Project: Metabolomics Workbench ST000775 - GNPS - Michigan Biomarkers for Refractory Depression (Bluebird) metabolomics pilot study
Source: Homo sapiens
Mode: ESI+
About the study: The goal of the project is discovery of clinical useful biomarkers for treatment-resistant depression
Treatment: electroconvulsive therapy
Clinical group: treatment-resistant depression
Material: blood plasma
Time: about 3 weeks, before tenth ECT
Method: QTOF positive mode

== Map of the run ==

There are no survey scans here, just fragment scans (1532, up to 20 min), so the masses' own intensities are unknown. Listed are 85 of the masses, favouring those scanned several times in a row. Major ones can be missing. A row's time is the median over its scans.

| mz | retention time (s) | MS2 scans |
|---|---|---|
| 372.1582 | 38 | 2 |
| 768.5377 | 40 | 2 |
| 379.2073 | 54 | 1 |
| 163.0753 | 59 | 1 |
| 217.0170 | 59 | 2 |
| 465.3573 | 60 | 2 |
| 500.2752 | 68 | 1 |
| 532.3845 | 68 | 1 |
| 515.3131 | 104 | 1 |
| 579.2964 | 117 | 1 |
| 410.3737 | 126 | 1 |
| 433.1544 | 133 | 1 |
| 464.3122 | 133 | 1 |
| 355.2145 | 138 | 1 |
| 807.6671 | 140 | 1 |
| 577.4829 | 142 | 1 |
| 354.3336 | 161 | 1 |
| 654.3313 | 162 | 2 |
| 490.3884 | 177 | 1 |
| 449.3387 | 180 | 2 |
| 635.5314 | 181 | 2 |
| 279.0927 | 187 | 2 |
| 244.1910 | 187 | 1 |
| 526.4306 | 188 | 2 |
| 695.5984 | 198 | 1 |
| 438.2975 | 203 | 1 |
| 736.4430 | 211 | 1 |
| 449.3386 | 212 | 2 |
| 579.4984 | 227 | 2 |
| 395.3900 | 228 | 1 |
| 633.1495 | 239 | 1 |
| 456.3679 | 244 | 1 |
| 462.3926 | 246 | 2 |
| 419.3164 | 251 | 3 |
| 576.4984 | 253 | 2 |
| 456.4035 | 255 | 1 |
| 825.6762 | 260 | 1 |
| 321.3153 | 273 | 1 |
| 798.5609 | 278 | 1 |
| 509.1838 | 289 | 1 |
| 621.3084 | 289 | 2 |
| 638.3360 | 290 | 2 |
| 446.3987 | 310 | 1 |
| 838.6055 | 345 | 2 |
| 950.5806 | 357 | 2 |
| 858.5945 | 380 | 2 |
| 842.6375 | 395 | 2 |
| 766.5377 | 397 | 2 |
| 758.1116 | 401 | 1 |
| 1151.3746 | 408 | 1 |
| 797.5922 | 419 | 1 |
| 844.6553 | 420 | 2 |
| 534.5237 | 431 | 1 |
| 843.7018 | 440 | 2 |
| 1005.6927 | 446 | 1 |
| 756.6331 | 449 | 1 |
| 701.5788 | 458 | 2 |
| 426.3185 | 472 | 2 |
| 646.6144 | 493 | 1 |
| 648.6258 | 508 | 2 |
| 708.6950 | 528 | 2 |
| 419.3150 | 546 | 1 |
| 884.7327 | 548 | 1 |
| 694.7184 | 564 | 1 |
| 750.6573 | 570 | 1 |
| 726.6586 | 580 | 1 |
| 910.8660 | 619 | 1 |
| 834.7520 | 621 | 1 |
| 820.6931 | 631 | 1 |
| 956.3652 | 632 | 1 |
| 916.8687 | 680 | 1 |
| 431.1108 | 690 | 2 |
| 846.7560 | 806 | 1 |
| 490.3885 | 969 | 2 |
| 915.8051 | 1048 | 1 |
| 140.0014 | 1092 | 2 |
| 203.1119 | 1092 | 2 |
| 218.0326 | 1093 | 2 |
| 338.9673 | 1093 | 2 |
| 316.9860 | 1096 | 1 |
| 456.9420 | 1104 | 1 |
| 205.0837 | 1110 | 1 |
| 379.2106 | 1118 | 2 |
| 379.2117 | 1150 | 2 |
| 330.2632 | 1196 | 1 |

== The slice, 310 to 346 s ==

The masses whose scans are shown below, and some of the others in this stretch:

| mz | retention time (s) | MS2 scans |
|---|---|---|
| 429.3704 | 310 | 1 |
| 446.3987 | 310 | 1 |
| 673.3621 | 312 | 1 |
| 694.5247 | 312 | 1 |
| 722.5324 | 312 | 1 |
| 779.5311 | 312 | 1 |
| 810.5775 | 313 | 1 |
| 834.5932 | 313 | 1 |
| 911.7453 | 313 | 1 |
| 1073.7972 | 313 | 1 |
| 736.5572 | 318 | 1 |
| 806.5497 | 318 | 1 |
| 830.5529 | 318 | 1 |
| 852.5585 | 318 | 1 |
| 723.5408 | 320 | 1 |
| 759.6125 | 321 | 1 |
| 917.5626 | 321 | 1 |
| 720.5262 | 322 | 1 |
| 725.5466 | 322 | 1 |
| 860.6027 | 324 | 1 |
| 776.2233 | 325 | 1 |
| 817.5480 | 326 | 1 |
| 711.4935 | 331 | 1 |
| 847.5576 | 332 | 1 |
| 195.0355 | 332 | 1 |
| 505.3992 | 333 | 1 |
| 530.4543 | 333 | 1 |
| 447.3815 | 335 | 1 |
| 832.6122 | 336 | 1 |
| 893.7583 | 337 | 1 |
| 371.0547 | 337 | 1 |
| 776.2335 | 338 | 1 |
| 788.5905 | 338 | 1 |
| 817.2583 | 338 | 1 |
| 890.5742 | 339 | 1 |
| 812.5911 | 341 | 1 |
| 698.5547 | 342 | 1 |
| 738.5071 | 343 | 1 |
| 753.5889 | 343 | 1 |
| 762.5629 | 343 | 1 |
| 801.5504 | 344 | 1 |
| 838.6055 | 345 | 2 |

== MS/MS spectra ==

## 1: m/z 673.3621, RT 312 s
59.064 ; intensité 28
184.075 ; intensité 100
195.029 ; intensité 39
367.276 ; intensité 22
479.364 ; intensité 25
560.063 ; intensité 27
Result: Tentative formulas, best first: C41H50N2NaO5+ 0.10.

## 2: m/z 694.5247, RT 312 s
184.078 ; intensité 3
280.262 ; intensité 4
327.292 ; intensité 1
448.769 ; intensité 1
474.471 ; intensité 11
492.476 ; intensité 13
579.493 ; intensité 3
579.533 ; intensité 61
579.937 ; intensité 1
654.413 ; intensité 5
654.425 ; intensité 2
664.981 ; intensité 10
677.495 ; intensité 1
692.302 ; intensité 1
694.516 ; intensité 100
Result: Likely inorganic or metal-containing ion.

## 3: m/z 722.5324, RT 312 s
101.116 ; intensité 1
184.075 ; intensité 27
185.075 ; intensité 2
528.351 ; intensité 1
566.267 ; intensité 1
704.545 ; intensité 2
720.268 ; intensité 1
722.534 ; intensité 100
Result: Tentatively the lipid PS O-32:0 (C38H76NO9P, [M+H]+).
Annotated peaks: 184.075 = C5H15NO4P+; 722.534 = precursor

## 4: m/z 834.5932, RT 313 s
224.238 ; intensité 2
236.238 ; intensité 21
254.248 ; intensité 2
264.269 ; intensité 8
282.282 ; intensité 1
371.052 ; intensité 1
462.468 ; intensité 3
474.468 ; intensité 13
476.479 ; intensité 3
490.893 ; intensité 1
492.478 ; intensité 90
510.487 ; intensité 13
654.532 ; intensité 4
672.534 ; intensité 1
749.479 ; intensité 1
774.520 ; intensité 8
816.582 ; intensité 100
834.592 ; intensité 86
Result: Tentatively the lipid Hex2Cer 32:1;O2 (C44H83NO13, [M+H]+).
Annotated peaks: 236.238 = C16H30N+; 264.269 = C18H34N+; 474.468 = C32H60NO+; 492.478 = C32H62NO2+; 510.487 = C32H64NO3+; 654.532 = C38H72NO7+; 816.582 = C44H82NO12+ (H2O lost); 834.592 = precursor

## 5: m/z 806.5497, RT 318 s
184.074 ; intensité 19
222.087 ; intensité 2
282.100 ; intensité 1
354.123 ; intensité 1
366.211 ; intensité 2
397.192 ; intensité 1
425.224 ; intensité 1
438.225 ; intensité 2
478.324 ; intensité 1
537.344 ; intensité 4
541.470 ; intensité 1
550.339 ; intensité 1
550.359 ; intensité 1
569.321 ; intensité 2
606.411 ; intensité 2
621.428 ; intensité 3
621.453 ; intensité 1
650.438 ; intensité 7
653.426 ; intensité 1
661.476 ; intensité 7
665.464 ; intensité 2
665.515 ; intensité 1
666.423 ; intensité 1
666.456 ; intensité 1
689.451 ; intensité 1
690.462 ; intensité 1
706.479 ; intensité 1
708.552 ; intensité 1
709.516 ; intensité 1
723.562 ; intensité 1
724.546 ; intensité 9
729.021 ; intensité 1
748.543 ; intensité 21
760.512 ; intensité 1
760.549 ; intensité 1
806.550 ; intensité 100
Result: Best ion formula, uncertain: C42H81NO11P+.
Annotated peaks: 184.074 = C5H15NO4P+; 366.211 = C16H32NO8+; 397.192 = C24H30O3P+; 606.411 = C31H61NO8P+; 621.453 = C33H66O8P+; 650.438 = C33H65NO9P+; 706.479 = C40H69NO7P+; 709.516 = C41H74O7P+; 724.546 = C38H79NO9P+ (C4H2O2 lost); 760.512 = C40H75NO10P+ (C2H6O lost); 760.549 = C41H79NO9P+ (CH2O2 lost); 806.550 = precursor

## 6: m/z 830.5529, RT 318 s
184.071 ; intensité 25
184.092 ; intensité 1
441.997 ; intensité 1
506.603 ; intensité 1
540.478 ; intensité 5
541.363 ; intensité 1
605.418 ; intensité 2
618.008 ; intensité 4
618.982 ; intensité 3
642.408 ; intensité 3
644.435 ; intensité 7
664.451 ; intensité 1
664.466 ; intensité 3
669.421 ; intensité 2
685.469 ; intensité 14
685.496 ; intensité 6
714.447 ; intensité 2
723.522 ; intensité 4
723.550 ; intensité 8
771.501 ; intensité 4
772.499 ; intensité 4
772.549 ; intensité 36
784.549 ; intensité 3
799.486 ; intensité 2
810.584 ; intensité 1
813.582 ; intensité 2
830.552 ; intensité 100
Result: Best ion formula, uncertain: C44H81NO11P+.
Annotated peaks: 540.478 = C36H62NO2+; 605.418 = C32H62O8P+; 685.496 = C42H70O5P+; 771.501 = C41H74NO10P+•; 772.549 = C42H79NO9P+ (C2H2O2 lost); 784.549 = C43H79NO9P+ (CH2O2 lost); 830.552 = precursor

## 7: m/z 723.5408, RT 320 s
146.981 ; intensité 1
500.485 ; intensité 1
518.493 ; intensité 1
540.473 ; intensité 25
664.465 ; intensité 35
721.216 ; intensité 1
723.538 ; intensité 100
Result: Tentatively the lipid SM 34:2;O2 (C39H77N2O6P, [M+Na]+).
Annotated peaks: 540.473 = C34H63NNaO2+; 664.465 = C36H68NNaO6P+ (C3H9N lost); 723.538 = precursor

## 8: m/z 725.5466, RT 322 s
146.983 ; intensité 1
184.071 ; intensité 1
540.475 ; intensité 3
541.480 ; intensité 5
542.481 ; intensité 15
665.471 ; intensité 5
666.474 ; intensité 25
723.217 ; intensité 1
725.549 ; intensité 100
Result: Probably SM 34:2;O2, C39H77N2O6P, as [M+Na]+. What was isolated is the M+2 isotope of that ion.

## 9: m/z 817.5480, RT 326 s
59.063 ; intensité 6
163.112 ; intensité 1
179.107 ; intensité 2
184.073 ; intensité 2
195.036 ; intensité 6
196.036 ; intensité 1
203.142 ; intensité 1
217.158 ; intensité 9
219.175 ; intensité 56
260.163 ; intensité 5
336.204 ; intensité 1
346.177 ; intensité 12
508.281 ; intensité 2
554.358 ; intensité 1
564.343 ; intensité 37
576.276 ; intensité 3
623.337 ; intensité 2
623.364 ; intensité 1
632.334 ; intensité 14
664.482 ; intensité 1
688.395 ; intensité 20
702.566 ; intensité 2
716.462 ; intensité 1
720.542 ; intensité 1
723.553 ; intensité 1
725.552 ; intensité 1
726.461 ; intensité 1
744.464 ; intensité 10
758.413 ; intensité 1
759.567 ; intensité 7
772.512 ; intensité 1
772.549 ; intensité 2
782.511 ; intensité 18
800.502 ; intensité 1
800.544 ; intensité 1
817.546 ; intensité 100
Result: Ion C48H73N4O7+, likely [M+NH4]+ of C48H69N3O7; structure open. Class: Benzene and substituted derivatives.
Structure candidates for C48H69N3O7 [M+NH4]+, most likely first: 0.12 CC(C)(C)c1cc(Cn2c(=O)n(Cc3cc(C(C)(C)C)c(O)c(C(C)(C)C)c3)c(=O)n(C(O)c3cc(C(C)(C)C)c(O)c(C(C)(C)C)c3)c2=O)cc(C(C)(C)C)c1O (in silico); 0.04 CC(C)(C)c1cc(Cn2c(=O)n(Cc3cc(C(C)(C)C)c(O)c(C(C)(C)C)c3)c(=O)n(Cc3cc(C(C)(C)C)c(O)c(C(C)(C)CO)c3)c2=O)cc(C(C)(C)C)c1O (in silico); 0.84 other
Annotated peaks: 217.158 = C15H21O+; 219.175 = C15H23O+; 346.177 = C18H24N3O4+; 564.343 = C33H46N3O5+; 632.334 = C36H46N3O7+; 688.395 = C40H54N3O7+; 782.511 = C48H68N3O6+ (H2O + NH3 lost); 817.546 = precursor

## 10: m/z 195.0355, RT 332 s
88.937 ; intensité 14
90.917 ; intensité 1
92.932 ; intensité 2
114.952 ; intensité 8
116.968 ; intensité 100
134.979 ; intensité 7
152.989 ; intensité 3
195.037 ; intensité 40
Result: Likely inorganic or metal-containing ion.

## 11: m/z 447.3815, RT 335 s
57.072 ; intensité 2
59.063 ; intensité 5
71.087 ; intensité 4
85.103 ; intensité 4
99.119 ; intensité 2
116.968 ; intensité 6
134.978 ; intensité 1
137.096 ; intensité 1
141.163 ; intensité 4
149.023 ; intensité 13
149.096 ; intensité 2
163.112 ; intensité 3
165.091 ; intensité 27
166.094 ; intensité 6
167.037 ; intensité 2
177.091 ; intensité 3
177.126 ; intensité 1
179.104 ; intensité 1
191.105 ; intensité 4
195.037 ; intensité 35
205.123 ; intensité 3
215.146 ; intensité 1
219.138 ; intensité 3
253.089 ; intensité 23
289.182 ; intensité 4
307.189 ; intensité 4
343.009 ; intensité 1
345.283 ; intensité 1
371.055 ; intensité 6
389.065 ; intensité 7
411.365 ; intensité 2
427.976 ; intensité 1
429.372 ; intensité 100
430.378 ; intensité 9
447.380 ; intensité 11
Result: Tentatively Tocopherylquinone, CC1=C(C)C(=O)C(CCC(C)(O)CCCC(C)CCCC(C)CCCC(C)C)=C(C)C1=O or a related isomer (C29H50O3, [M+H]+). Class: Prenol lipids.
Structure candidates for C29H50O3 [M+H]+, most likely first: 0.34 Tocopherylquinone, CC1=C(C)C(=O)C(CCC(C)(O)CCCC(C)CCCC(C)CCCC(C)C)=C(C)C1=O; 0.21 Cc1c(C)c2c(c(C)c1O)CCC(C)(CCCC(C)CCCC(C)CCCC(C)(C)O)O2; 0.09 Cc1c(O)c(C)c2c(c1CO)OC(C)(CCCC(C)CCCC(C)CCCC(C)C)CC2; 0.08 Cc1c(C)c2c(c(C)c1O)CCC(C)(CCCC(C)CC(O)CC(C)CCCC(C)C)O2; 0.04 13-hydroxy-alpha-tocopherol, Cc1c(C)c2c(c(C)c1O)CCC(C)(CCCC(C)CCCC(C)CCCC(C)CO)O2; 0.24 other
Annotated peaks: 141.163 = C10H21+; 165.091 = C10H13O2+; 429.372 = C29H49O2+ (H2O lost); 447.380 = precursor

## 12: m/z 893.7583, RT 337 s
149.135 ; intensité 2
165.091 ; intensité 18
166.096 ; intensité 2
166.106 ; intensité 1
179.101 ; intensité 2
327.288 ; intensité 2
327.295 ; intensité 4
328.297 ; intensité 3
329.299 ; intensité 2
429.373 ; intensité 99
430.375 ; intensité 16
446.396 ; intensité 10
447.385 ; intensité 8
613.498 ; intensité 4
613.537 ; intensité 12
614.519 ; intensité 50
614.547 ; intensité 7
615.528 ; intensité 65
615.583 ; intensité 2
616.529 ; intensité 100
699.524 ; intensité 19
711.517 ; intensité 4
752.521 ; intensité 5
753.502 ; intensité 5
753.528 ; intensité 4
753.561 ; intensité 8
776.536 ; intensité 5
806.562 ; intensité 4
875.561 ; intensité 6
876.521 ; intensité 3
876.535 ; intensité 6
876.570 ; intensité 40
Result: Comes out with scan 11, and the two masses fit one molecule, C29H50O3, as [M+H]+ there and [2M+H]+ here. The ion is then C58H101O6+.

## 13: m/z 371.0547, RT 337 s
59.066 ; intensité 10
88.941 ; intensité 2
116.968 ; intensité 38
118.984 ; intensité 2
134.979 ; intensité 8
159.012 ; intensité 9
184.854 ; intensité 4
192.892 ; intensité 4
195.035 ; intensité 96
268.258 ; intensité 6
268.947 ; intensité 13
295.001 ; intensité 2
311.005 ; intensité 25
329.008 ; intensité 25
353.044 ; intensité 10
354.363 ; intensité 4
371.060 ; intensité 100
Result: Likely metal adduct ion.

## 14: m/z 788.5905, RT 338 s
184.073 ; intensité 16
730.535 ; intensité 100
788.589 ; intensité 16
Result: Best ion formula, uncertain: C42H83N3O8P+.
Structure candidates for C42H82N3O8P [M+H]+, most likely first: 0.14 CCCCCCCCCCCCCCCC(=O)OCC(COP(=O)([O-])OCC[N+](C)(C)C)OC(=O)CCCCCCCCCCCCC1(CCCC)N=N1; 0.05 CCCCCCCCCCCCCCCCCC(=O)OCC(COP(=O)([O-])OCC[N+](C)(C)C)OC(=O)CCCCCCCCCCC1(CCCC)N=N1; 0.03 CCCCCCCCCCCCCCCCCC(=O)OCC(COP(=O)([O-])OCC[N+](C)(C)C)OC(=O)CCCCC1(CCCCCCCCCC)N=N1; 0.78 other
Annotated peaks: 184.073 = C5H15NO4P+; 730.535 = C40H77NO8P+ (C2H6N2 lost); 788.589 = precursor

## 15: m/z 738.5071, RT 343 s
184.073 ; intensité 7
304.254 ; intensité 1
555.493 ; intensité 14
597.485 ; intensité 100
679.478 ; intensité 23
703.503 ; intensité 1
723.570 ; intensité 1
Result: Best ion formula, uncertain: C41H73NO8P+.

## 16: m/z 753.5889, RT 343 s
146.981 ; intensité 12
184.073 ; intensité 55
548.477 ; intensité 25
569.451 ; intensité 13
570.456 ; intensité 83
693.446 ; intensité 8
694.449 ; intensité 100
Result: Best ion formula, uncertain: C43H82N2O6P+.

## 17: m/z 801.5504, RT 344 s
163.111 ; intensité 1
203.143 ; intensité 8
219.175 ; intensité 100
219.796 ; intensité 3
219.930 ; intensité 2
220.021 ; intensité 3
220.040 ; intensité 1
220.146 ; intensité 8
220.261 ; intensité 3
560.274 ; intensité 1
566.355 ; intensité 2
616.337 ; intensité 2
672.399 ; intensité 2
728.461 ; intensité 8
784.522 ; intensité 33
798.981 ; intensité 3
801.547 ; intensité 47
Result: [M+NH4]+ of C48H69N3O6; best candidate, uncertain: Irganox 3114, CC(C)(C)c1cc(Cn2c(=O)n(Cc3cc(C(C)(C)C)c(O)c(C(C)(C)C)c3)c(=O)n(Cc3cc(C(C)(C)C)c(O)c(C(C)(C)C)c3)c2=O)cc(C(C)(C)C)c1O. Class: Benzene and substituted derivatives.
Structure candidates for C48H69N3O6 [M+NH4]+, most likely first: 0.66 Irganox 3114, CC(C)(C)c1cc(Cn2c(=O)n(Cc3cc(C(C)(C)C)c(O)c(C(C)(C)C)c3)c(=O)n(Cc3cc(C(C)(C)C)c(O)c(C(C)(C)C)c3)c2=O)cc(C(C)(C)C)c1O; 0.34 other
Annotated peaks: 203.143 = C14H19O+; 219.175 = C15H23O+; 220.146 = C12H18N3O+; 728.461 = C44H62N3O6+ (C4H11N lost); 784.522 = C48H70N3O6+ (NH3 lost); 801.547 = precursor

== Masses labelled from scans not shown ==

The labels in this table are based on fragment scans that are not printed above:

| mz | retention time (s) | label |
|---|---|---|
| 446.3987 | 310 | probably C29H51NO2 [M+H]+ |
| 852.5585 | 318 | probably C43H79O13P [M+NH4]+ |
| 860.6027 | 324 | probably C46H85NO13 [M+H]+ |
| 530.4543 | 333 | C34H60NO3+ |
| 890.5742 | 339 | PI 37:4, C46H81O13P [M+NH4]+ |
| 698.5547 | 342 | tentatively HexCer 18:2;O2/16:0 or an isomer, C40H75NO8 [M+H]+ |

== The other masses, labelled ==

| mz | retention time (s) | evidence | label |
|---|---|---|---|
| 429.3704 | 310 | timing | probably [M+H-NH3]+ of the molecule that gives 446.3987 (C29H51NO2) |
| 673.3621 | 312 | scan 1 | not assigned |
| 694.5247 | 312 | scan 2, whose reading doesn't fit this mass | not assigned |
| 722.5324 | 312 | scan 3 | tentatively PS O-32:0, C38H76NO9P [M+H]+ |
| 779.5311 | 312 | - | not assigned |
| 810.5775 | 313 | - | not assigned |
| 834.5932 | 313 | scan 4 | tentatively Hex2Cer 32:1;O2, C44H83NO13 [M+H]+ |
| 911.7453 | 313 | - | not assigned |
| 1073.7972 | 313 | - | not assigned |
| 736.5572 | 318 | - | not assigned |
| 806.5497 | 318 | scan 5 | tentatively C42H81NO11P+ |
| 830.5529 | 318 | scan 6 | tentatively C44H81NO11P+ |
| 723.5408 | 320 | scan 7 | tentatively SM 34:2;O2, C39H77N2O6P [M+Na]+ |
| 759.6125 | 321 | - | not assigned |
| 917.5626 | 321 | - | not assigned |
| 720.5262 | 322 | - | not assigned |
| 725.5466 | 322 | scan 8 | perhaps an isotope peak of C39H77N2NaO6P+ |
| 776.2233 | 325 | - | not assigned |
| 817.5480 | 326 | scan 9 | probably C48H69N3O7 [M+NH4]+ |
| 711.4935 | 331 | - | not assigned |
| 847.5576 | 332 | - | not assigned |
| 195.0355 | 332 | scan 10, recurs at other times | probably an inorganic or metal-containing ion (perhaps background, or a peak's tail) |
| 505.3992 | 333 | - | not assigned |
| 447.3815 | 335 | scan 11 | tentatively Tocopherylquinone or an isomer, C29H50O3 [M+H]+ |
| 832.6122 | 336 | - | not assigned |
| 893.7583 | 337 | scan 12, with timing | probably [2M+H]+ of the molecule that gives 447.3815 (tentatively Tocopherylquinone or an isomer) |
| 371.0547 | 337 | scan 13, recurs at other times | probably a metal adduct ion (perhaps background, or a peak's tail) |
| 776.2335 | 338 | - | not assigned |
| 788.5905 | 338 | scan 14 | tentatively C42H83N3O8P+ |
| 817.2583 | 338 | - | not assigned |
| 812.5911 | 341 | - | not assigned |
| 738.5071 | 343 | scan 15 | tentatively C41H73NO8P+ |
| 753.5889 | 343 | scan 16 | tentatively C43H82N2O6P+ |
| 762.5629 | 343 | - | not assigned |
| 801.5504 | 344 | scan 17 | tentatively Irganox 3114, C48H69N3O6 [M+NH4]+, usually a lab contaminant |
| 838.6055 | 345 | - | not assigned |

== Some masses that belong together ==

- At 310 s, 2 masses probably come from one molecule, C29H51NO2: 446.3987 [M+H]+ and 429.3704 [M+H-NH3]+.
- At 335 s, 2 masses probably come from one molecule, tentatively Tocopherylquinone or an isomer (C29H50O3): 447.3815 [M+H]+ and 893.7583 [2M+H]+.